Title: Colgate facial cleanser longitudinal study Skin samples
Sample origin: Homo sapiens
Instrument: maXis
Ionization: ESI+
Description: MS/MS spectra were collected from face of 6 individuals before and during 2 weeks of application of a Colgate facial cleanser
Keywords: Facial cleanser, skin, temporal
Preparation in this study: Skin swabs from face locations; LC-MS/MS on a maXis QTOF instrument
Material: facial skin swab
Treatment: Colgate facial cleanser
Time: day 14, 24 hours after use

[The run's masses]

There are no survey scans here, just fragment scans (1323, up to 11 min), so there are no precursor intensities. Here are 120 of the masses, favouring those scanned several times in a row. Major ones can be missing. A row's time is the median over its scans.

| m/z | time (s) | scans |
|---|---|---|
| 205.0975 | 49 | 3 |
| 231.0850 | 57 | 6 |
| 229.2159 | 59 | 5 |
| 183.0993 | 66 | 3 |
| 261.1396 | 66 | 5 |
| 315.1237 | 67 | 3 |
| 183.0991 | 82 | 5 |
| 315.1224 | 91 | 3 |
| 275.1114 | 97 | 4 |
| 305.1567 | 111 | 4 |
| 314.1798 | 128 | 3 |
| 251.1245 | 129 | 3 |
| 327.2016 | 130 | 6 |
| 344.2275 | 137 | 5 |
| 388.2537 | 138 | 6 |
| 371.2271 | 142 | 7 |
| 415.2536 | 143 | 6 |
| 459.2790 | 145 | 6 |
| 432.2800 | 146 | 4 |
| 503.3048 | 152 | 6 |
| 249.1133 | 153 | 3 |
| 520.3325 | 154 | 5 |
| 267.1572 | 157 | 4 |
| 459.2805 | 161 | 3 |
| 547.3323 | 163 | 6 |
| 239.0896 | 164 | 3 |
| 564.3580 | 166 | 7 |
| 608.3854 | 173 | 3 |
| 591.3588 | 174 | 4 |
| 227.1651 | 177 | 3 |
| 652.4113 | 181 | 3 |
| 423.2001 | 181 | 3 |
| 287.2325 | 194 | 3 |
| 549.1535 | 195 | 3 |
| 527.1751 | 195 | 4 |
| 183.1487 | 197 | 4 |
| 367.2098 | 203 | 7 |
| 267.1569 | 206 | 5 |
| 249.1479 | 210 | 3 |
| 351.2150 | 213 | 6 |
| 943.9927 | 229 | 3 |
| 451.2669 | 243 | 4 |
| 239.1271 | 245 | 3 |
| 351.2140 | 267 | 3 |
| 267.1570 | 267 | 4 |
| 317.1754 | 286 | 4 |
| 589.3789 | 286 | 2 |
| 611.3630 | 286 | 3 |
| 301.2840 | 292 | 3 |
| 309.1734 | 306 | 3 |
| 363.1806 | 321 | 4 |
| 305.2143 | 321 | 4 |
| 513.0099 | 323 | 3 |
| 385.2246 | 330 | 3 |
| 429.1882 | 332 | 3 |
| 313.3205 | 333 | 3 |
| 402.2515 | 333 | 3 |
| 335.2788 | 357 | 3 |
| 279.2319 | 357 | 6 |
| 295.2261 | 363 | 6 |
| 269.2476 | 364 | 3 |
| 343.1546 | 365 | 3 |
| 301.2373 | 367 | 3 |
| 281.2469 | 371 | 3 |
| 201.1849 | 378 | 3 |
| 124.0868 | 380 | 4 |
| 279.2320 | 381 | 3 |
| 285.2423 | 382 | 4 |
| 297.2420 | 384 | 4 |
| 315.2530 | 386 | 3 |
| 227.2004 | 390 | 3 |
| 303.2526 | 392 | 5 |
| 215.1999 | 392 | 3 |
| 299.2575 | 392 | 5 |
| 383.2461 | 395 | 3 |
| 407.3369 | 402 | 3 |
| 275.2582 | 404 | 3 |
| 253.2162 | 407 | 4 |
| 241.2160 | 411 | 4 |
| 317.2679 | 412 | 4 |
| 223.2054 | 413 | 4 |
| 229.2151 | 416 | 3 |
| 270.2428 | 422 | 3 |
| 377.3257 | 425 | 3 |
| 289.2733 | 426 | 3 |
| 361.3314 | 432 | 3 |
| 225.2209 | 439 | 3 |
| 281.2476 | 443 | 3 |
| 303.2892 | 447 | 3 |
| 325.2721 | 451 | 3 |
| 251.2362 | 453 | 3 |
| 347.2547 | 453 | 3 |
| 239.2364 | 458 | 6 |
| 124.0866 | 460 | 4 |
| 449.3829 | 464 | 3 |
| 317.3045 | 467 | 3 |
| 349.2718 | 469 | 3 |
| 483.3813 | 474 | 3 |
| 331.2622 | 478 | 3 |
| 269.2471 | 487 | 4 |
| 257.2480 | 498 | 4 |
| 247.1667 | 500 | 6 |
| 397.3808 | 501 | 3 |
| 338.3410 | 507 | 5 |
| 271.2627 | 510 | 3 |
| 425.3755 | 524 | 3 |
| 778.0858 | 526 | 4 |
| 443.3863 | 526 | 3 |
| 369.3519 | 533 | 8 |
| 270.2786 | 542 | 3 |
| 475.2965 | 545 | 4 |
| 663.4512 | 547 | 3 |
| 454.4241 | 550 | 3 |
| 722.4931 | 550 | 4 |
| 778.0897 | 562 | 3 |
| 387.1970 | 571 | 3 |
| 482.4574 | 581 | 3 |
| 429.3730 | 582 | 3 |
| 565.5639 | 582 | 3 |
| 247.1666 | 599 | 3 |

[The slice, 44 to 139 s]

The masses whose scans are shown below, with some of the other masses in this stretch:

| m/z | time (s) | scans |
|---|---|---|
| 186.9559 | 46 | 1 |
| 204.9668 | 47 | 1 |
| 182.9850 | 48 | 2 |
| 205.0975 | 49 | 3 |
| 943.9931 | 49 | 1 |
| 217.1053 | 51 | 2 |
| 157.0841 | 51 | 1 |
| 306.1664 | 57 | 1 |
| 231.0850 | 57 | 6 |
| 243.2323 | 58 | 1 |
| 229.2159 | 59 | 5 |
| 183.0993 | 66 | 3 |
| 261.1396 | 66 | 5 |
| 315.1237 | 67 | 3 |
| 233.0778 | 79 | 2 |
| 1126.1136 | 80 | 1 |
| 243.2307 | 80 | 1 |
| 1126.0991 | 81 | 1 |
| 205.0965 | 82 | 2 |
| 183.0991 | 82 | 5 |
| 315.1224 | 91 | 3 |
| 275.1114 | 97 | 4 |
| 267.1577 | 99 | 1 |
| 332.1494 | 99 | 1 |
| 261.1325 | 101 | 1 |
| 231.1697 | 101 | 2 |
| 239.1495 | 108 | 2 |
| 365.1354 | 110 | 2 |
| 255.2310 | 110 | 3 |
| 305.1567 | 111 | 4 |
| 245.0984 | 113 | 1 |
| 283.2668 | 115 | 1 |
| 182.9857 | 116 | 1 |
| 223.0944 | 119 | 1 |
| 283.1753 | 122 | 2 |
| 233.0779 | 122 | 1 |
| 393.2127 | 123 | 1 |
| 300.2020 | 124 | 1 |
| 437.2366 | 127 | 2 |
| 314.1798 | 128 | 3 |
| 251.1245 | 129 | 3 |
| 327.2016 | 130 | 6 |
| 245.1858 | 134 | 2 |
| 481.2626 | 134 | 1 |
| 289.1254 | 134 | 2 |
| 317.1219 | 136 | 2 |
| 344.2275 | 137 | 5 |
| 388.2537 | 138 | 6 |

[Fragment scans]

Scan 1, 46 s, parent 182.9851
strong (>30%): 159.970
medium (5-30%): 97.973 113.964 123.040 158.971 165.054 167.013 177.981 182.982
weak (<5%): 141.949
Likely inorganic or metal-containing ion. (p = 0.80)

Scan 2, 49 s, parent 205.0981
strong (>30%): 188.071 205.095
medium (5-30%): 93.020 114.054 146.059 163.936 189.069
[M+H]+ of C11H12N2O2, probably Tryptophan, NC(Cc1c[nH]c2ccccc12)C(=O)O. (p = 0.77). Likely class: Indoles and derivatives.
Structure candidates for C11H12N2O2 [M+H]+, most likely first: Tryptophan, NC(Cc1c[nH]c2ccccc12)C(=O)O, p=77%; something else, p=23%
Annotated peaks: 114.054 C5H8NO2+ loss of C6H5N; 146.059 C9H8NO+ loss of C2H5NO; 188.071 C11H10NO2+ loss of NH3; 205.095 precursor

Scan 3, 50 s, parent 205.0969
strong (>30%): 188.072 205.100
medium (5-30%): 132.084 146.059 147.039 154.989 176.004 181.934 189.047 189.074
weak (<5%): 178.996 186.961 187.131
Composition C11H13N2O2+; not identified further. This scan alone may not settle the call.

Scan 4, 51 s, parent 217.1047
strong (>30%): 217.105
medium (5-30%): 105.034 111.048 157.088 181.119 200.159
Ion formula probably C6H13N6O3+. This scan alone may not settle the call.

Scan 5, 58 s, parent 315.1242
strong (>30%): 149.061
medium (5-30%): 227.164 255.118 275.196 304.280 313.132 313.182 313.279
Composition C18H19O5+; not identified further. This scan alone may not settle the call.

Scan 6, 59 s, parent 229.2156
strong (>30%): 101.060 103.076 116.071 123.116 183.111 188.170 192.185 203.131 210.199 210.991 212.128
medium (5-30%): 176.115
Low-mass fragments fit 103.076 C5H11O2+.

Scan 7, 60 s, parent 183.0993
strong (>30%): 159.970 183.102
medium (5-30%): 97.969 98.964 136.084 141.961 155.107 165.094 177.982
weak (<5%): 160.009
Likely inorganic or metal-containing ion. This scan alone may not settle the call. (p = 0.78)

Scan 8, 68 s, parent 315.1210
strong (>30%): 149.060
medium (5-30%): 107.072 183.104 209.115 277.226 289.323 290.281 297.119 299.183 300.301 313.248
Ion formula probably C18H19O5+. This scan alone may not settle the call. Much of the strong signal is not assigned to this ion.

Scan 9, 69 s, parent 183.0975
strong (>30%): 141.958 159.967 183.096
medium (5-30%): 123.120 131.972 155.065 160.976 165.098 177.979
Likely inorganic or metal-containing ion. This scan alone may not settle the call. (p = 0.61)

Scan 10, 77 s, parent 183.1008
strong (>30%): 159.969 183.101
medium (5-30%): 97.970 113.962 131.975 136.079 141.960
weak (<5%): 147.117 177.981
Likely inorganic or metal-containing ion. (p = 0.80)

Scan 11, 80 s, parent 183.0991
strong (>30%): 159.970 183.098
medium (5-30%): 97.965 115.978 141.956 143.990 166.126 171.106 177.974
Likely inorganic or metal-containing ion. (p = 0.80)

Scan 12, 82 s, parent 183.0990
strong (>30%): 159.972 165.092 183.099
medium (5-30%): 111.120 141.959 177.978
Likely inorganic or metal-containing ion. This scan alone may not settle the call. (p = 0.76)

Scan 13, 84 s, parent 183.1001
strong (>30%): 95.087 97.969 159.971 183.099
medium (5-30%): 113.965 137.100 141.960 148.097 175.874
Unassigned.

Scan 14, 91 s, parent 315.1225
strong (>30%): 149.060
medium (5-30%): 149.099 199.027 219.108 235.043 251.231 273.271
Likely formula C18H18O5 ([M+H]+, ion C18H19O5+). (p = 0.73).
Structure candidates for C18H18O5 [M+H]+, most likely first: Diethylene glycol dibenzoate, O=C(OCCOCCOC(=O)c1ccccc1)c1ccccc1, p=14%; something else, p=86%
Annotated peaks: 149.060 C9H9O2+

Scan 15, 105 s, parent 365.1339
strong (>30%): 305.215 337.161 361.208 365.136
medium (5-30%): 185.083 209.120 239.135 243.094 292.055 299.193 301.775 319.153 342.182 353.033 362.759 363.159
Ion formula probably C20H22NaO5+. Another ion of the same compound would help confirm this. Much of the strong signal is not assigned to this ion.

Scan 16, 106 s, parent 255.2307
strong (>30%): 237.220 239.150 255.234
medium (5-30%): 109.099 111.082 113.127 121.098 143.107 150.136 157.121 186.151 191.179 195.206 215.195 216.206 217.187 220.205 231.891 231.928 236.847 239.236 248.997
Neutral losses: H2O to 237.220. Low-mass fragments fit 143.107 C8H15O2+.

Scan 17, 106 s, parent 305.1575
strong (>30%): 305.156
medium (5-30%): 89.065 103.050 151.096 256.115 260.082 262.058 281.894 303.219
Ion formula probably C12H26NaO7+. Another ion of the same compound would help confirm this.

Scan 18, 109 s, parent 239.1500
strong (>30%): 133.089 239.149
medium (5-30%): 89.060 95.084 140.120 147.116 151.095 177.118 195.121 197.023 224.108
Composition C10H23O6+; not identified further. (p = 0.99). Likely class: Organooxygen compounds.
Annotated peaks: 89.060 C4H9O2+; 95.084 C7H11+; 151.095 C6H15O4+ loss of C4H8O2; 195.121 C8H19O5+ loss of C2H4O; 239.149 precursor

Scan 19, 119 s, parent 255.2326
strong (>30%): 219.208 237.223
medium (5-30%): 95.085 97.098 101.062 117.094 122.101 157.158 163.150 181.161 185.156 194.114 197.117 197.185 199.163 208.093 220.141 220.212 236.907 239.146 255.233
Likely formula C16H30O2 ([M+H]+, ion C16H31O2+).

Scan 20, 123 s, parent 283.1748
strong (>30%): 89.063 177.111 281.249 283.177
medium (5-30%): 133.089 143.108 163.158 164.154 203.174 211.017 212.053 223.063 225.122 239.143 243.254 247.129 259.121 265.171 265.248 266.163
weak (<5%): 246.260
[M+H]+ of C12H26O7; a weak lead is Hexaethylene glycol, OCCOCCOCCOCCOCCOCCO or something close to it. Much of the strong signal is not assigned to this ion.

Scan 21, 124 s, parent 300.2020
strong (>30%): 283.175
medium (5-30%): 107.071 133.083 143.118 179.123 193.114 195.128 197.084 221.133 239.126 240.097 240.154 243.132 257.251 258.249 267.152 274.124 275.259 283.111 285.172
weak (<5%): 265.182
Appears at about the same time as scan 20, and together they fit one molecule, C12H26O7, as [M+H]+ there and [M+NH4]+ here. [M+NH4]+ of C12H26O7, probably Hexaethylene glycol, OCCOCCOCCOCCOCCOCCO. This scan alone may not settle the call. (p = 0.88).
Structure candidates for C12H26O7 [M+NH4]+, most likely first: Hexaethylene glycol, OCCOCCOCCOCCOCCOCCO, p=88%; something else, p=12%
Annotated peaks: 107.071 C4H11O3+ (piece *OCCOCCO); 283.175 C12H27O7+ loss of NH3

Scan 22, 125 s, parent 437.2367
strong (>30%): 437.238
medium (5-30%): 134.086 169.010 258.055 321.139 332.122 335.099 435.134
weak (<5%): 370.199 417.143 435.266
Ion formula probably C18H38NaO10+. Another ion of the same compound would help confirm this.

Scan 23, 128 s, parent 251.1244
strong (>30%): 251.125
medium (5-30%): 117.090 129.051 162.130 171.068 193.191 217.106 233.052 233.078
Ion formula probably C12H20NaO4+. This scan alone may not settle the call.

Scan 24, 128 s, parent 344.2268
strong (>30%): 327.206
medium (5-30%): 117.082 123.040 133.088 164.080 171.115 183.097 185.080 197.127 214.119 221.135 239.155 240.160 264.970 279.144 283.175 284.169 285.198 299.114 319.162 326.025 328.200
Ion formula probably C14H34NO8+. This scan alone may not settle the call. Much of the strong signal is not assigned to this ion.

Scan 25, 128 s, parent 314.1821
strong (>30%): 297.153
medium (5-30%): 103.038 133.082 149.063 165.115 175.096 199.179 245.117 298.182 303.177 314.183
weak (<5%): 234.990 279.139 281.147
Likely formula C12H24O8 ([M+NH4]+, ion C12H28NO8+). This scan alone may not settle the call. (p = 0.90).
Annotated peaks: 103.038 C4H7O3+; 297.153 C12H25O8+ loss of NH3; 314.183 precursor

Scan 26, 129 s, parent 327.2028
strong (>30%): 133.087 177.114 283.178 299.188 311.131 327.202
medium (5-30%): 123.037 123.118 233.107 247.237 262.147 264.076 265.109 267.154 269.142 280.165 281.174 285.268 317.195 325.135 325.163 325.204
Ion formula probably C14H31O8+. This scan alone may not settle the call. Much of the strong signal is not assigned to this ion.

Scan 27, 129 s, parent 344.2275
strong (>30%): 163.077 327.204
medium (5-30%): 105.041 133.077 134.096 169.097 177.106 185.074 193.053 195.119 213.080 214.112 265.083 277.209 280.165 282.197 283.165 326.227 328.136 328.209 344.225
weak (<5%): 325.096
Ion formula probably C14H34NO8+. This scan alone may not settle the call.

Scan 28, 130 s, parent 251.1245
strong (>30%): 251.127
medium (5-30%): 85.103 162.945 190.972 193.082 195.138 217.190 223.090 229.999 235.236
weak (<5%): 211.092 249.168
Ion formula probably C12H20NaO4+. This scan alone may not settle the call.

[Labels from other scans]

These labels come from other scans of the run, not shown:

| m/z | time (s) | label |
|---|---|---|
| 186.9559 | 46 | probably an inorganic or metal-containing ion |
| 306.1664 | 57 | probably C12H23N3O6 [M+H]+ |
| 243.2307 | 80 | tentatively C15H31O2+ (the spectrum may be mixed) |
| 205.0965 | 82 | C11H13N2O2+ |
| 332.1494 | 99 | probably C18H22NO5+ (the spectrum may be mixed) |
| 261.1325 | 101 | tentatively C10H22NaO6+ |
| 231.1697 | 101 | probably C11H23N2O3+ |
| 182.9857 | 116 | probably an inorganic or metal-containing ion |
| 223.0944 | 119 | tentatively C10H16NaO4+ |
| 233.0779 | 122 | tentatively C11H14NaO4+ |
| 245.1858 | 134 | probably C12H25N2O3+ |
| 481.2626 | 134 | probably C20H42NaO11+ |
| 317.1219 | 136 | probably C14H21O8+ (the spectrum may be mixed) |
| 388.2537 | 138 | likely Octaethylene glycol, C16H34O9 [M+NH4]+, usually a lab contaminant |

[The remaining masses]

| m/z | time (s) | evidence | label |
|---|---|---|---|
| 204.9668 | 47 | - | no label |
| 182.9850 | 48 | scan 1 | probably an inorganic or metal-containing ion |
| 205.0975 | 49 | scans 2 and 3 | likely Tryptophan, C11H12N2O2 [M+H]+ |
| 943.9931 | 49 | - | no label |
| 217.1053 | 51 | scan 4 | tentatively C6H13N6O3+ |
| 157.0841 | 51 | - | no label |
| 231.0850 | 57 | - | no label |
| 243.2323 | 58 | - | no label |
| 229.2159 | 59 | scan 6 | no label |
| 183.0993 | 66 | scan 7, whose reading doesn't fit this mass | no label |
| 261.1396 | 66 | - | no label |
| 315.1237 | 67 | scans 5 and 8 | probably C18H19O5+ |
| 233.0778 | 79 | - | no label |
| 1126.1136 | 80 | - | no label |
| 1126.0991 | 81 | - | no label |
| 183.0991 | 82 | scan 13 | no label |
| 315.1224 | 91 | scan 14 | probably C18H18O5 [M+H]+ |
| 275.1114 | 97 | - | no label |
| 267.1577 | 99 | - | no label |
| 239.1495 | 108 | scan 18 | C10H23O6+, in a PEG-type series, so probably a contaminant |
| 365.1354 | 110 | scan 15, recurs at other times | tentatively C20H22NaO5+ (the spectrum may be mixed) (perhaps background, or a peak's tail) |
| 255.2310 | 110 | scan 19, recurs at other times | probably C16H30O2 [M+H]+ (perhaps background, or a peak's tail) |
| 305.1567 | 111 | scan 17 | tentatively C12H26NaO7+ |
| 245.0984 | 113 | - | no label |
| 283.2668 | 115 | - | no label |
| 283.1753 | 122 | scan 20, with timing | probably [M+H]+ of the molecule that gives 300.2020 (likely Hexaethylene glycol), usually a lab contaminant |
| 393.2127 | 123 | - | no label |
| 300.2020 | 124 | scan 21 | likely Hexaethylene glycol, C12H26O7 [M+NH4]+, usually a lab contaminant |
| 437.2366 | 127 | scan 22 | tentatively C18H38NaO10+ |
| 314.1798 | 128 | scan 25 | probably C12H24O8 [M+NH4]+ |
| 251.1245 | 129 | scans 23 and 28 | tentatively C12H20NaO4+ |
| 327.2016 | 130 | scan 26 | tentatively C14H31O8+ (the spectrum may be mixed), in a PEG-type series, so probably a contaminant |
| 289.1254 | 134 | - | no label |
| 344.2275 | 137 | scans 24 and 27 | tentatively C14H34NO8+ (the spectrum may be mixed) |

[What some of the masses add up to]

- At 124 s, 2 masses probably come from one molecule, likely Hexaethylene glycol (C12H26O7), usually a lab contaminant: 300.2020 [M+NH4]+ and 283.1753 [M+H]+.